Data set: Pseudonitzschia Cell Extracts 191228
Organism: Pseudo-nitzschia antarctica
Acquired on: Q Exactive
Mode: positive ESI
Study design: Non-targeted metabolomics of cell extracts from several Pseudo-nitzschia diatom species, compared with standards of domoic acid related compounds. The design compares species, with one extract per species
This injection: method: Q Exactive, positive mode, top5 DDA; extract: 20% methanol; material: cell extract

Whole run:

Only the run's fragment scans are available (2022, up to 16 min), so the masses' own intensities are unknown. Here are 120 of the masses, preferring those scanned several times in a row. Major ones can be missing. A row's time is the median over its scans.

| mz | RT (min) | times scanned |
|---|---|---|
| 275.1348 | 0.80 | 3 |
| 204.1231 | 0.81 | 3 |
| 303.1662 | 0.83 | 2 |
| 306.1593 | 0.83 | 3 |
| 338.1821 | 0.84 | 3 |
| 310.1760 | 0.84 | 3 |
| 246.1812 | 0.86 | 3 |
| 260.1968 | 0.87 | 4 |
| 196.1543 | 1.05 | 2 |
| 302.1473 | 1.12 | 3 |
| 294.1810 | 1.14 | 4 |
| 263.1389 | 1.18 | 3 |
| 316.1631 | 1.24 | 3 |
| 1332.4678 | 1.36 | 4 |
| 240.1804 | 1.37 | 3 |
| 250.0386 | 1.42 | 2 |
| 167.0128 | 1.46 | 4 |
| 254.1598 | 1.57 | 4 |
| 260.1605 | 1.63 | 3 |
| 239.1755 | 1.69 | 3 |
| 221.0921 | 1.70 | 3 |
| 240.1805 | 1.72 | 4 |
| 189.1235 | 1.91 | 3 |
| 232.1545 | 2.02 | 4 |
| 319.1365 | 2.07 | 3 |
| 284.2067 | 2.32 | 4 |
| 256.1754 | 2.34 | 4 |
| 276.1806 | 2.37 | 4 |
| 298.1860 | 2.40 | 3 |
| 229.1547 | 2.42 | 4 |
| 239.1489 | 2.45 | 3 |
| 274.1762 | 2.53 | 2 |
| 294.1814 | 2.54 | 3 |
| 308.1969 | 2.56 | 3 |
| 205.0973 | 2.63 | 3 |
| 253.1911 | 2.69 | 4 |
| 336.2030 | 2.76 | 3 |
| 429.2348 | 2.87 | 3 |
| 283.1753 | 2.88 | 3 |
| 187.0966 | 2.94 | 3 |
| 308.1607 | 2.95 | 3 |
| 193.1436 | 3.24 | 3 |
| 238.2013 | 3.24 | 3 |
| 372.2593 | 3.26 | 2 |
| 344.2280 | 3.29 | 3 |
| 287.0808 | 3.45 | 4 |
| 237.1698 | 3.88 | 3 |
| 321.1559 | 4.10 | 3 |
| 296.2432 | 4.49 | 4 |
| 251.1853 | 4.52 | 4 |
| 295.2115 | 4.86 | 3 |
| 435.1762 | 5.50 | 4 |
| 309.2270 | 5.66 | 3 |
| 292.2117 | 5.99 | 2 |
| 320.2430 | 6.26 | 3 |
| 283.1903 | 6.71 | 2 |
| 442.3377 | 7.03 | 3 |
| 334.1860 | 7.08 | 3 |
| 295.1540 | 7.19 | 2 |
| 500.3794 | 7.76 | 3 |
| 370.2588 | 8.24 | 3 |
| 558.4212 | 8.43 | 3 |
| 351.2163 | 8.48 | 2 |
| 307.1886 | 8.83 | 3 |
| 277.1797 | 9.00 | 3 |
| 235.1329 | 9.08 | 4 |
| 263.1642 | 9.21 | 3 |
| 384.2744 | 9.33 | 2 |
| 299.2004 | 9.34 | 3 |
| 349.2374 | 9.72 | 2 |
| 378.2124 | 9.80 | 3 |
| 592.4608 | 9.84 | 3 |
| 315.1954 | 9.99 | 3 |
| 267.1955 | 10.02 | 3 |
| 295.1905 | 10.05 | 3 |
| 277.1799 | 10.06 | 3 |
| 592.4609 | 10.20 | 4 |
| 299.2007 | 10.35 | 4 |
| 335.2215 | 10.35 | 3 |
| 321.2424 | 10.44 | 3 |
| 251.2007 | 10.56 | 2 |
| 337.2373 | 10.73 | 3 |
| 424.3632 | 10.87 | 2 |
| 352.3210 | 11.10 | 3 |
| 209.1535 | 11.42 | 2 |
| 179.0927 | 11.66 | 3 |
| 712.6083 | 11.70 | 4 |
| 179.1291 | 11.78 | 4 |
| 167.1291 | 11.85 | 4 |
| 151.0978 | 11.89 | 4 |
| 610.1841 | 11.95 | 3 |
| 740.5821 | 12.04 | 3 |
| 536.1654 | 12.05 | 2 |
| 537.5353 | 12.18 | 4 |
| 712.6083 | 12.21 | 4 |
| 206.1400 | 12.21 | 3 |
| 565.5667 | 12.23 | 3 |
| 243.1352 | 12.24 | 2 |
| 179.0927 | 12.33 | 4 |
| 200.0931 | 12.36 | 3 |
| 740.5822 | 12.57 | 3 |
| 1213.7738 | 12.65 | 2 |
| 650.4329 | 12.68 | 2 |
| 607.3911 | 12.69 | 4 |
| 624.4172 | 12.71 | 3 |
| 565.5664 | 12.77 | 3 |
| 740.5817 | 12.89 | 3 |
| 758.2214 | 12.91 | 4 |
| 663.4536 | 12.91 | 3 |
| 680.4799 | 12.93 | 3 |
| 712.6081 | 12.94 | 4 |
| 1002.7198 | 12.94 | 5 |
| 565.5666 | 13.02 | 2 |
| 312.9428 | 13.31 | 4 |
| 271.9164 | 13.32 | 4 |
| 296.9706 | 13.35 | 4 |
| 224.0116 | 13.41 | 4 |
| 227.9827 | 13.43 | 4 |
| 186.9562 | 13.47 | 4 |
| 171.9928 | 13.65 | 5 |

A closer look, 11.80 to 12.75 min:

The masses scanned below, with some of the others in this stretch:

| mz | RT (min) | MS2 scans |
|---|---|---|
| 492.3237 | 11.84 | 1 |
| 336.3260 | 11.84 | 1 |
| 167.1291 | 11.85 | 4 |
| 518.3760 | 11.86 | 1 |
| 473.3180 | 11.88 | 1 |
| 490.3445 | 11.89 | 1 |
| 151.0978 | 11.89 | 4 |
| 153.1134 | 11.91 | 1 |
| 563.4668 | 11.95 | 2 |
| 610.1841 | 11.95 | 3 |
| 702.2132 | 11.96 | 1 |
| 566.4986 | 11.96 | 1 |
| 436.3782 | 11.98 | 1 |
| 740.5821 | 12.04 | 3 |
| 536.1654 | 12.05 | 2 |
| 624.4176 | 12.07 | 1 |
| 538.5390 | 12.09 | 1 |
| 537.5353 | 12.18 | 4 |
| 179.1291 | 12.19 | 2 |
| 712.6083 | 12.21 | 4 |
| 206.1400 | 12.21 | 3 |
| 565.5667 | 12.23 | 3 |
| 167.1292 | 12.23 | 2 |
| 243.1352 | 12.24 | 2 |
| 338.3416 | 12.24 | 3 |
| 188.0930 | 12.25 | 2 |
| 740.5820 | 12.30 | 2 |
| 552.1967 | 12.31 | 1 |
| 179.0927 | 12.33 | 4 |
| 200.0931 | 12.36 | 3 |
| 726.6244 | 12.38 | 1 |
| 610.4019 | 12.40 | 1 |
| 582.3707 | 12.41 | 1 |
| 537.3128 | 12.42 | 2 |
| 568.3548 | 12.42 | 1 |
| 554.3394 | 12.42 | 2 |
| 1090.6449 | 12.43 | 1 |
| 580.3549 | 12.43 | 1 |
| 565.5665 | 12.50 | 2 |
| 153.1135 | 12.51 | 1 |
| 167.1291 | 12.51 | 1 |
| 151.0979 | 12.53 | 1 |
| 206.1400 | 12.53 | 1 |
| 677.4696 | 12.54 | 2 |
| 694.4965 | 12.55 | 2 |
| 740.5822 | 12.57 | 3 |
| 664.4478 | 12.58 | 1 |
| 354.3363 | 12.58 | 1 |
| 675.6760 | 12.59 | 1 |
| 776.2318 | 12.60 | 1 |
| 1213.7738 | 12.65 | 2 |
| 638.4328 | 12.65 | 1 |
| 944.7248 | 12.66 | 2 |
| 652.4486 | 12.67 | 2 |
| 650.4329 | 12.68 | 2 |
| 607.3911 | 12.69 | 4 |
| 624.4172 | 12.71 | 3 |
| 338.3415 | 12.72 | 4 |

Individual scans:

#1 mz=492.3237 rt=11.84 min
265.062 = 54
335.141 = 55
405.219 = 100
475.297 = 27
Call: Tentative formulas, best first: C28H47NO4P+, score 0.44; C30H42N3O3+, score 0.12. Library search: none.

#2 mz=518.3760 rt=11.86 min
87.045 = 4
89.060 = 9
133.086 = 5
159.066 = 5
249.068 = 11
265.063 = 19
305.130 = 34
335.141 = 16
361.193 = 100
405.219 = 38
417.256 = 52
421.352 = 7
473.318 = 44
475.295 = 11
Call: Low-mass fragments fit 159.066 C7H11O4+, 89.060 C4H9O2+. Tentative formulas, best first: C31H53NO3P+, score 0.14. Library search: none.

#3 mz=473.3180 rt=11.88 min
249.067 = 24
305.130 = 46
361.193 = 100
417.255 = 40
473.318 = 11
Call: Assigned ions: 417.255 C25H38O3P+, 361.193 C21H30O3P+, 305.130 C17H22O3P+, 249.067 C13H14O3P+. Likely formula C29H45O3P ([M+H]+, ion C29H46O3P+). Likely class: Benzene and substituted derivatives.
Chance of each structure for C29H45O3P [M+H]+:
- CC(C)(C)c1ccc(OP(C)(=O)Oc2ccc(C(C)(C)C)cc2C(C)(C)C)c(C(C)(C)C)c1, p=0.25
- bis(2,4-ditert-butylphenyl) methyl phosphite, COP(Oc1ccc(C(C)(C)C)cc1C(C)(C)C)Oc1ccc(C(C)(C)C)cc1C(C)(C)C, p=0.14
- Cc1cc(C(C)(C)C)c(OP(O)Oc2ccc(C(C)(C)C)cc2C(C)(C)C)c(C(C)(C)C)c1, p=0.11
- other, p=0.50

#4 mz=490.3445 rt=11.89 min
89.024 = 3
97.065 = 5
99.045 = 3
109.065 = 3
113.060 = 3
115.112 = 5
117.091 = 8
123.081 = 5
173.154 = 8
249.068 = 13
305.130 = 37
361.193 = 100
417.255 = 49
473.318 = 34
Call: Comes out with scan 3, and the two masses fit one molecule, C29H45O3P, as [M+H]+ there and [M+NH4]+ here. The ion is then C29H49NO3P+.

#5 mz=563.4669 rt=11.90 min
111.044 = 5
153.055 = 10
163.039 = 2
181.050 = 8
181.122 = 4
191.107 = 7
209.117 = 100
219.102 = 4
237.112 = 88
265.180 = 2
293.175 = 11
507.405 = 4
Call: Assigned ions: 237.112 C13H17O4+, 209.117 C12H17O3+, 153.055 C8H9O3+. Likely formula C35H62O5 ([M+H]+, ion C35H63O5+).

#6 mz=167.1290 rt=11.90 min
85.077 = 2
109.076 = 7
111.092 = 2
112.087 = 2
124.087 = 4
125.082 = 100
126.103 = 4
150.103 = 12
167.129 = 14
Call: Fragment formulas: 150.103 C8H12N3+, 125.082 C5H9N4+, 109.076 C6H9N2+. Likely formula C8H14N4 ([M+H]+, ion C8H15N4+).

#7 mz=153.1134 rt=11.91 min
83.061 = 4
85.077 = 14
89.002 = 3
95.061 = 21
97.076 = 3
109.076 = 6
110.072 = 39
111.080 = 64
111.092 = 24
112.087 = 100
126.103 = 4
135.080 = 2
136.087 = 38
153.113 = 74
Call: Assigned product ions: 136.087 C7H10N3+, 112.087 C5H10N3+, 111.092 C6H11N2+, 110.072 C5H8N3+, 95.061 C5H7N2+, 85.077 C4H9N2+. Composition C7H13N4+; not identified further.

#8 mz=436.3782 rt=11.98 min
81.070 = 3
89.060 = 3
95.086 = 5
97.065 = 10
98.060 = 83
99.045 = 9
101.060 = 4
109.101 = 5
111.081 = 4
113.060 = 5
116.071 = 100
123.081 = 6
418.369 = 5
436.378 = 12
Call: Peaks explained: 116.071 C5H10NO2+, 99.045 C5H7O2+, 98.060 C5H8NO+, 95.086 C7H11+. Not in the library, but it fragments like FA 22:1 amide of gamma-aminobutyric acid offset by +12.0000 = +C. So [M+H]+ of C27H49NO3. The link is tentative.

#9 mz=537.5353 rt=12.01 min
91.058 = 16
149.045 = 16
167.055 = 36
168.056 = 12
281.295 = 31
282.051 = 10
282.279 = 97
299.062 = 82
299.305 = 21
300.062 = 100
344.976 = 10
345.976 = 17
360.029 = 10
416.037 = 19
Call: Likely formula C34H68N2O2 ([M+H]+, ion C34H69N2O2+). Some main peaks are unassigned, so the spectrum may be mixed.

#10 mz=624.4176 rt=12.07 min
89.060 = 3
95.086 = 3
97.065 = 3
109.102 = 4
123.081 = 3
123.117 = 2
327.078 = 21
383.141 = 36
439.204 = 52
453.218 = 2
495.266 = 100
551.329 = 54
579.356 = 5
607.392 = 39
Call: Mass differences fit NH3 to 607.392. Best ion formula, uncertain: C38H59NO4P+.
Chance of each structure for C38H55O4P [M+NH4]+:
- CC(C)(C)c1ccc(OP(=O)(Oc2ccc(C(C)(C)C)cc2C(C)(C)C)Oc2ccc(C(C)(C)C)cc2C(C)(C)C)cc1 (in silico), p=0.17
- other, p=0.83

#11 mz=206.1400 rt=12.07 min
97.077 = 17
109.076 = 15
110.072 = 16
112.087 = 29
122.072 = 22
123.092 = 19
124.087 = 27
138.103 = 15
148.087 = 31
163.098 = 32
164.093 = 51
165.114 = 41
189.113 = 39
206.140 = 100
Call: Fragments: 189.113 C10H13N4+, 165.114 C8H13N4+, 164.093 C7H10N5+, 163.098 C8H11N4+, 148.087 C8H10N3+, 112.087 C5H10N3+. Composition C10H16N5+; not identified further.

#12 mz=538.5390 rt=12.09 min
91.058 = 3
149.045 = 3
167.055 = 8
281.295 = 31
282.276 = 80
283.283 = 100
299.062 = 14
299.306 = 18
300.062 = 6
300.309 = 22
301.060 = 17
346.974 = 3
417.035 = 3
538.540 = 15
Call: Composition C34H69N2O2+; not identified further. What was isolated is the M+1 isotope of that ion.

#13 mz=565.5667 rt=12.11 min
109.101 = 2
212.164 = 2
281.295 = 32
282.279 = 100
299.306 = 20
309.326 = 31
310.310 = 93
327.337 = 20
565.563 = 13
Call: Fragments: 282.279 C18H36NO+, 281.295 C18H37N2+. [M+H]+ of C36H72N2O2; probably N-[2-(hexadecanoylamino)ethyl]octadecanamide, CCCCCCCCCCCCCCCCCC(=O)NCCNC(=O)CCCCCCCCCCCCCCC or a near isomer. Likely class: Fatty Acyls.

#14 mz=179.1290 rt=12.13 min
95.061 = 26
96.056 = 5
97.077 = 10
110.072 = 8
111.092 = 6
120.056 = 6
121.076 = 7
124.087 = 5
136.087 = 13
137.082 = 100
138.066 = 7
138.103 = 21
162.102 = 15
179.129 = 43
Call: Peaks explained: 162.102 C9H12N3+, 138.103 C7H12N3+, 137.082 C6H9N4+, 136.087 C7H10N3+, 97.077 C5H9N2+, 95.061 C5H7N2+. Composition C9H15N4+; not identified further.

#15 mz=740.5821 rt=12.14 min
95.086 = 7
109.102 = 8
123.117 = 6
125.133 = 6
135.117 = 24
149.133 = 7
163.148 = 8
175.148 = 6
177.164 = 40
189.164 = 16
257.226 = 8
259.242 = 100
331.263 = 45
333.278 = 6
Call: Assigned ions: 331.263 C22H35O2+, 259.242 C19H31+, 177.164 C13H21+. Likely formula C46H74O6 ([M+NH4]+, ion C46H78NO6+).
Chance of each structure for C46H74O6 [M+NH4]+:
- CC(C)C1CCC2C(=CCC3C(C)(C(=O)OCCOCCOCCOC(=O)C4(C)CCCC5(C)C6CCC(C(C)C)CC6=CCC45)CCCC23C)C1 (in silico), p=0.11
- other, p=0.89

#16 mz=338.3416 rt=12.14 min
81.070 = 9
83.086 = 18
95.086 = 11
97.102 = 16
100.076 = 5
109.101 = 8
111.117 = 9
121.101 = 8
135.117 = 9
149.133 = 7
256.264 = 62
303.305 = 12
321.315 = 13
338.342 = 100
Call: Fragments: 256.264 C16H34NO+, 97.102 C7H13+, 83.086 C6H11+. Likely formula C22H43NO ([M+H]+, ion C22H44NO+).

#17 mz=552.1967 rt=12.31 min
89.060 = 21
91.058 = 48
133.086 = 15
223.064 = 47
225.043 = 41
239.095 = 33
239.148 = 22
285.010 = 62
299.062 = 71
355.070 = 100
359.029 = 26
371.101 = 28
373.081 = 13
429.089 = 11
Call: Likely siloxane background ion.

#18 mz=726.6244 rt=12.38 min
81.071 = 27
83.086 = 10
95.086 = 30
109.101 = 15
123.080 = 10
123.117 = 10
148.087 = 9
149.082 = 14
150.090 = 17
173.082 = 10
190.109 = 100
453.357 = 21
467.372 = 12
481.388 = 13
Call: Peaks explained: 190.109 C8H16NO4+, 95.086 C7H11+. Best ion formula, uncertain: C43H84NO7+.

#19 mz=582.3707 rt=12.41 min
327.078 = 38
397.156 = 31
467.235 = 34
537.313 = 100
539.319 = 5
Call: Mass differences fit C2H7N to 537.313. Tentative formulas, best first: C35H53NO4P+, score 0.21. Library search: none.

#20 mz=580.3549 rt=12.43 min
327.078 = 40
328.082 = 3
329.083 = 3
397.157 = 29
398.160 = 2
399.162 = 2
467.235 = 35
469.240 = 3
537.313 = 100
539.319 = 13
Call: Tentative formulas, best first: C35H51NO4P+, score 0.34. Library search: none.

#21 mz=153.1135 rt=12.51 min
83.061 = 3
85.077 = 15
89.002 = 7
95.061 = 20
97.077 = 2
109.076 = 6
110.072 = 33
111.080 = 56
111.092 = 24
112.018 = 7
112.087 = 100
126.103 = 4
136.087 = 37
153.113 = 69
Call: Assigned product ions: 136.087 C7H10N3+, 112.087 C5H10N3+. Composition C7H13N4+; not identified further.

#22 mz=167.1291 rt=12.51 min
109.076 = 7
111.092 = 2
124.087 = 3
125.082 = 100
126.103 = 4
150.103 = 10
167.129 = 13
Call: Likely formula C8H14N4 ([M+H]+, ion C8H15N4+).

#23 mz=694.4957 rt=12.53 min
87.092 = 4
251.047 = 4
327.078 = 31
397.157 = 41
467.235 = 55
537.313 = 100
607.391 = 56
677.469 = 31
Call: Peaks explained: 607.391 C38H56O4P+, 537.313 C33H46O4P+. Best ion formula, uncertain: C43H69NO4P+.

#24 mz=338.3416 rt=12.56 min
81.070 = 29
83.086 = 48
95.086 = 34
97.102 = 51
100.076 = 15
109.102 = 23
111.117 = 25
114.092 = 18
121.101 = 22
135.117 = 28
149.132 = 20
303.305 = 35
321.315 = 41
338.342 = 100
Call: Peaks explained: 321.315 C22H41O+, 97.102 C7H13+, 83.086 C6H11+. Composition C22H44NO+; not identified further. Likely class: Fatty Acyls. Possibly formed in the source.

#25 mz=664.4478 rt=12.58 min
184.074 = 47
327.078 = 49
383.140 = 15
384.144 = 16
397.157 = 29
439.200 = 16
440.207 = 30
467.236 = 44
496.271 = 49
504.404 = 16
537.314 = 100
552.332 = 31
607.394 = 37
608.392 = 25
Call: No formula scored well. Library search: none.

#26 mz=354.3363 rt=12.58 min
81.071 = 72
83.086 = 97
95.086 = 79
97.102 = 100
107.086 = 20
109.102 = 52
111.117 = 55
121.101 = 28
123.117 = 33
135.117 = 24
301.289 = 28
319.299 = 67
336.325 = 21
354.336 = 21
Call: Fragment formulas: 97.102 C7H13+, 95.086 C7H11+, 83.086 C6H11+. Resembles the [M+H]+ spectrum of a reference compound (NCCCCCCCCCCCCCCCC(=O)C1CCCCC1, m/z 338.3417); the precursor differs by +O. So [M+H]+ of C22H43NO2. The formula is firmer than the structure.

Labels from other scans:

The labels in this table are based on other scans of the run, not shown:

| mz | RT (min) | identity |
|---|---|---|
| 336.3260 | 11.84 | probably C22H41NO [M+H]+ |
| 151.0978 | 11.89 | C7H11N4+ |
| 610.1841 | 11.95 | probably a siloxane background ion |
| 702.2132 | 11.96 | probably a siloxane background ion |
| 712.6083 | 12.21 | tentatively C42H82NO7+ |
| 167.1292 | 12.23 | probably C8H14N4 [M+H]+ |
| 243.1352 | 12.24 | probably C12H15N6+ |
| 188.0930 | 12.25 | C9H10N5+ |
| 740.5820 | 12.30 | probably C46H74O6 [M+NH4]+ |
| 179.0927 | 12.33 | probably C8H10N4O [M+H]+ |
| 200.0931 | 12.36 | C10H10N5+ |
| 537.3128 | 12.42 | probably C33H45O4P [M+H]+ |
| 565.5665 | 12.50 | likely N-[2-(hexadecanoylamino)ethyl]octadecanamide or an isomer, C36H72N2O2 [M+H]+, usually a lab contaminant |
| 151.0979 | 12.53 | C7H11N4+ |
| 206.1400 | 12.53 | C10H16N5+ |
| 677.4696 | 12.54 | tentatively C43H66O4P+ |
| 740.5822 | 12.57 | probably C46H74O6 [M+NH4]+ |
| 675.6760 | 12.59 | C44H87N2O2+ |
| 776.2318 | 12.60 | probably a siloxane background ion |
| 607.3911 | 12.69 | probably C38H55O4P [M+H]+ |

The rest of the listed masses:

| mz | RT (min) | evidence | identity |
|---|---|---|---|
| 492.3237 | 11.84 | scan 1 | not assigned |
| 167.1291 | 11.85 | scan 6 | probably C8H14N4 [M+H]+ |
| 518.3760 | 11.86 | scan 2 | not assigned |
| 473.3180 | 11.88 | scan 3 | probably C29H45O3P [M+H]+ |
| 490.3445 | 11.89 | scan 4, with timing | probably [M+NH4]+ of the molecule that gives 473.3180 (C29H45O3P) |
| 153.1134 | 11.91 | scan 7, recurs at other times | C7H13N4+ (perhaps background, or a peak's tail) |
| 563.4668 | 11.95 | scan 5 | probably C35H62O5 [M+H]+ |
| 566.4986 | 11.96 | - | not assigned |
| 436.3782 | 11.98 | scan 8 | probably C27H49NO3 [M+H]+ |
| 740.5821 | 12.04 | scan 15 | probably C46H74O6 [M+NH4]+ |
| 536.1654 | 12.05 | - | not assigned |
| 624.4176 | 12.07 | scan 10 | tentatively C38H59NO4P+ |
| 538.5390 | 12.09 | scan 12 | perhaps an isotope peak of C34H69N2O2+ |
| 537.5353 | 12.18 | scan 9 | probably C34H68N2O2 [M+H]+ (the spectrum may be mixed) |
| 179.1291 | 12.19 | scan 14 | C9H15N4+ |
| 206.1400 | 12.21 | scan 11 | C10H16N5+ |
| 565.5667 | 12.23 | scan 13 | likely N-[2-(hexadecanoylamino)ethyl]octadecanamide or an isomer, C36H72N2O2 [M+H]+, usually a lab contaminant |
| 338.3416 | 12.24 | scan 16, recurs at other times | probably C22H43NO [M+H]+ (perhaps background, or a peak's tail) |
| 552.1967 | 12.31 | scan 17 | probably a siloxane background ion |
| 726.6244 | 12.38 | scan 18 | tentatively C43H84NO7+ |
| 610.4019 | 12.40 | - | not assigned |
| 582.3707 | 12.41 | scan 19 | not assigned |
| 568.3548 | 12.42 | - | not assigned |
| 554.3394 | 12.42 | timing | probably [M+NH4]+ of the molecule that gives 537.3128 (C33H45O4P) |
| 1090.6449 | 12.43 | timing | probably [2M+NH4]+ of the molecule that gives 537.3128 (C33H45O4P) |
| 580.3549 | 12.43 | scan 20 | not assigned |
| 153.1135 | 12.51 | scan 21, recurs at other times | C7H13N4+ (perhaps background, or a peak's tail) |
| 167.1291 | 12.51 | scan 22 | probably C8H14N4 [M+H]+ |
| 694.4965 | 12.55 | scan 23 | tentatively C43H69NO4P+ |
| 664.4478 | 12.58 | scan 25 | not assigned |
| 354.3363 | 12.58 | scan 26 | probably C22H43NO2 [M+H]+ |
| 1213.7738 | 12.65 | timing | probably [2M+H]+ of the molecule that gives 607.3911 (C38H55O4P) |
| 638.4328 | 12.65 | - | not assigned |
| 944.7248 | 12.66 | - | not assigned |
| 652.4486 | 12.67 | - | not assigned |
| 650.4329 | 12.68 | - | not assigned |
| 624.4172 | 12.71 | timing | probably [M+NH4]+ of the molecule that gives 607.3911 (C38H55O4P) |
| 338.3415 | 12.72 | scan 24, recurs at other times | C22H44NO+ (perhaps background, or a peak's tail) |

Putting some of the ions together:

- At 11.88 min, 2 masses probably come from one molecule, C29H45O3P: 473.3180 [M+H]+ and 490.3445 [M+NH4]+.
- At 12.42 min, 3 masses probably come from one molecule, C33H45O4P: 537.3128 [M+H]+, 554.3394 [M+NH4]+ and 1090.6449 [2M+NH4]+.
- At 12.69 min, 3 masses probably come from one molecule, C38H55O4P: 607.3911 [M+H]+, 624.4172 [M+NH4]+ and 1213.7738 [2M+H]+.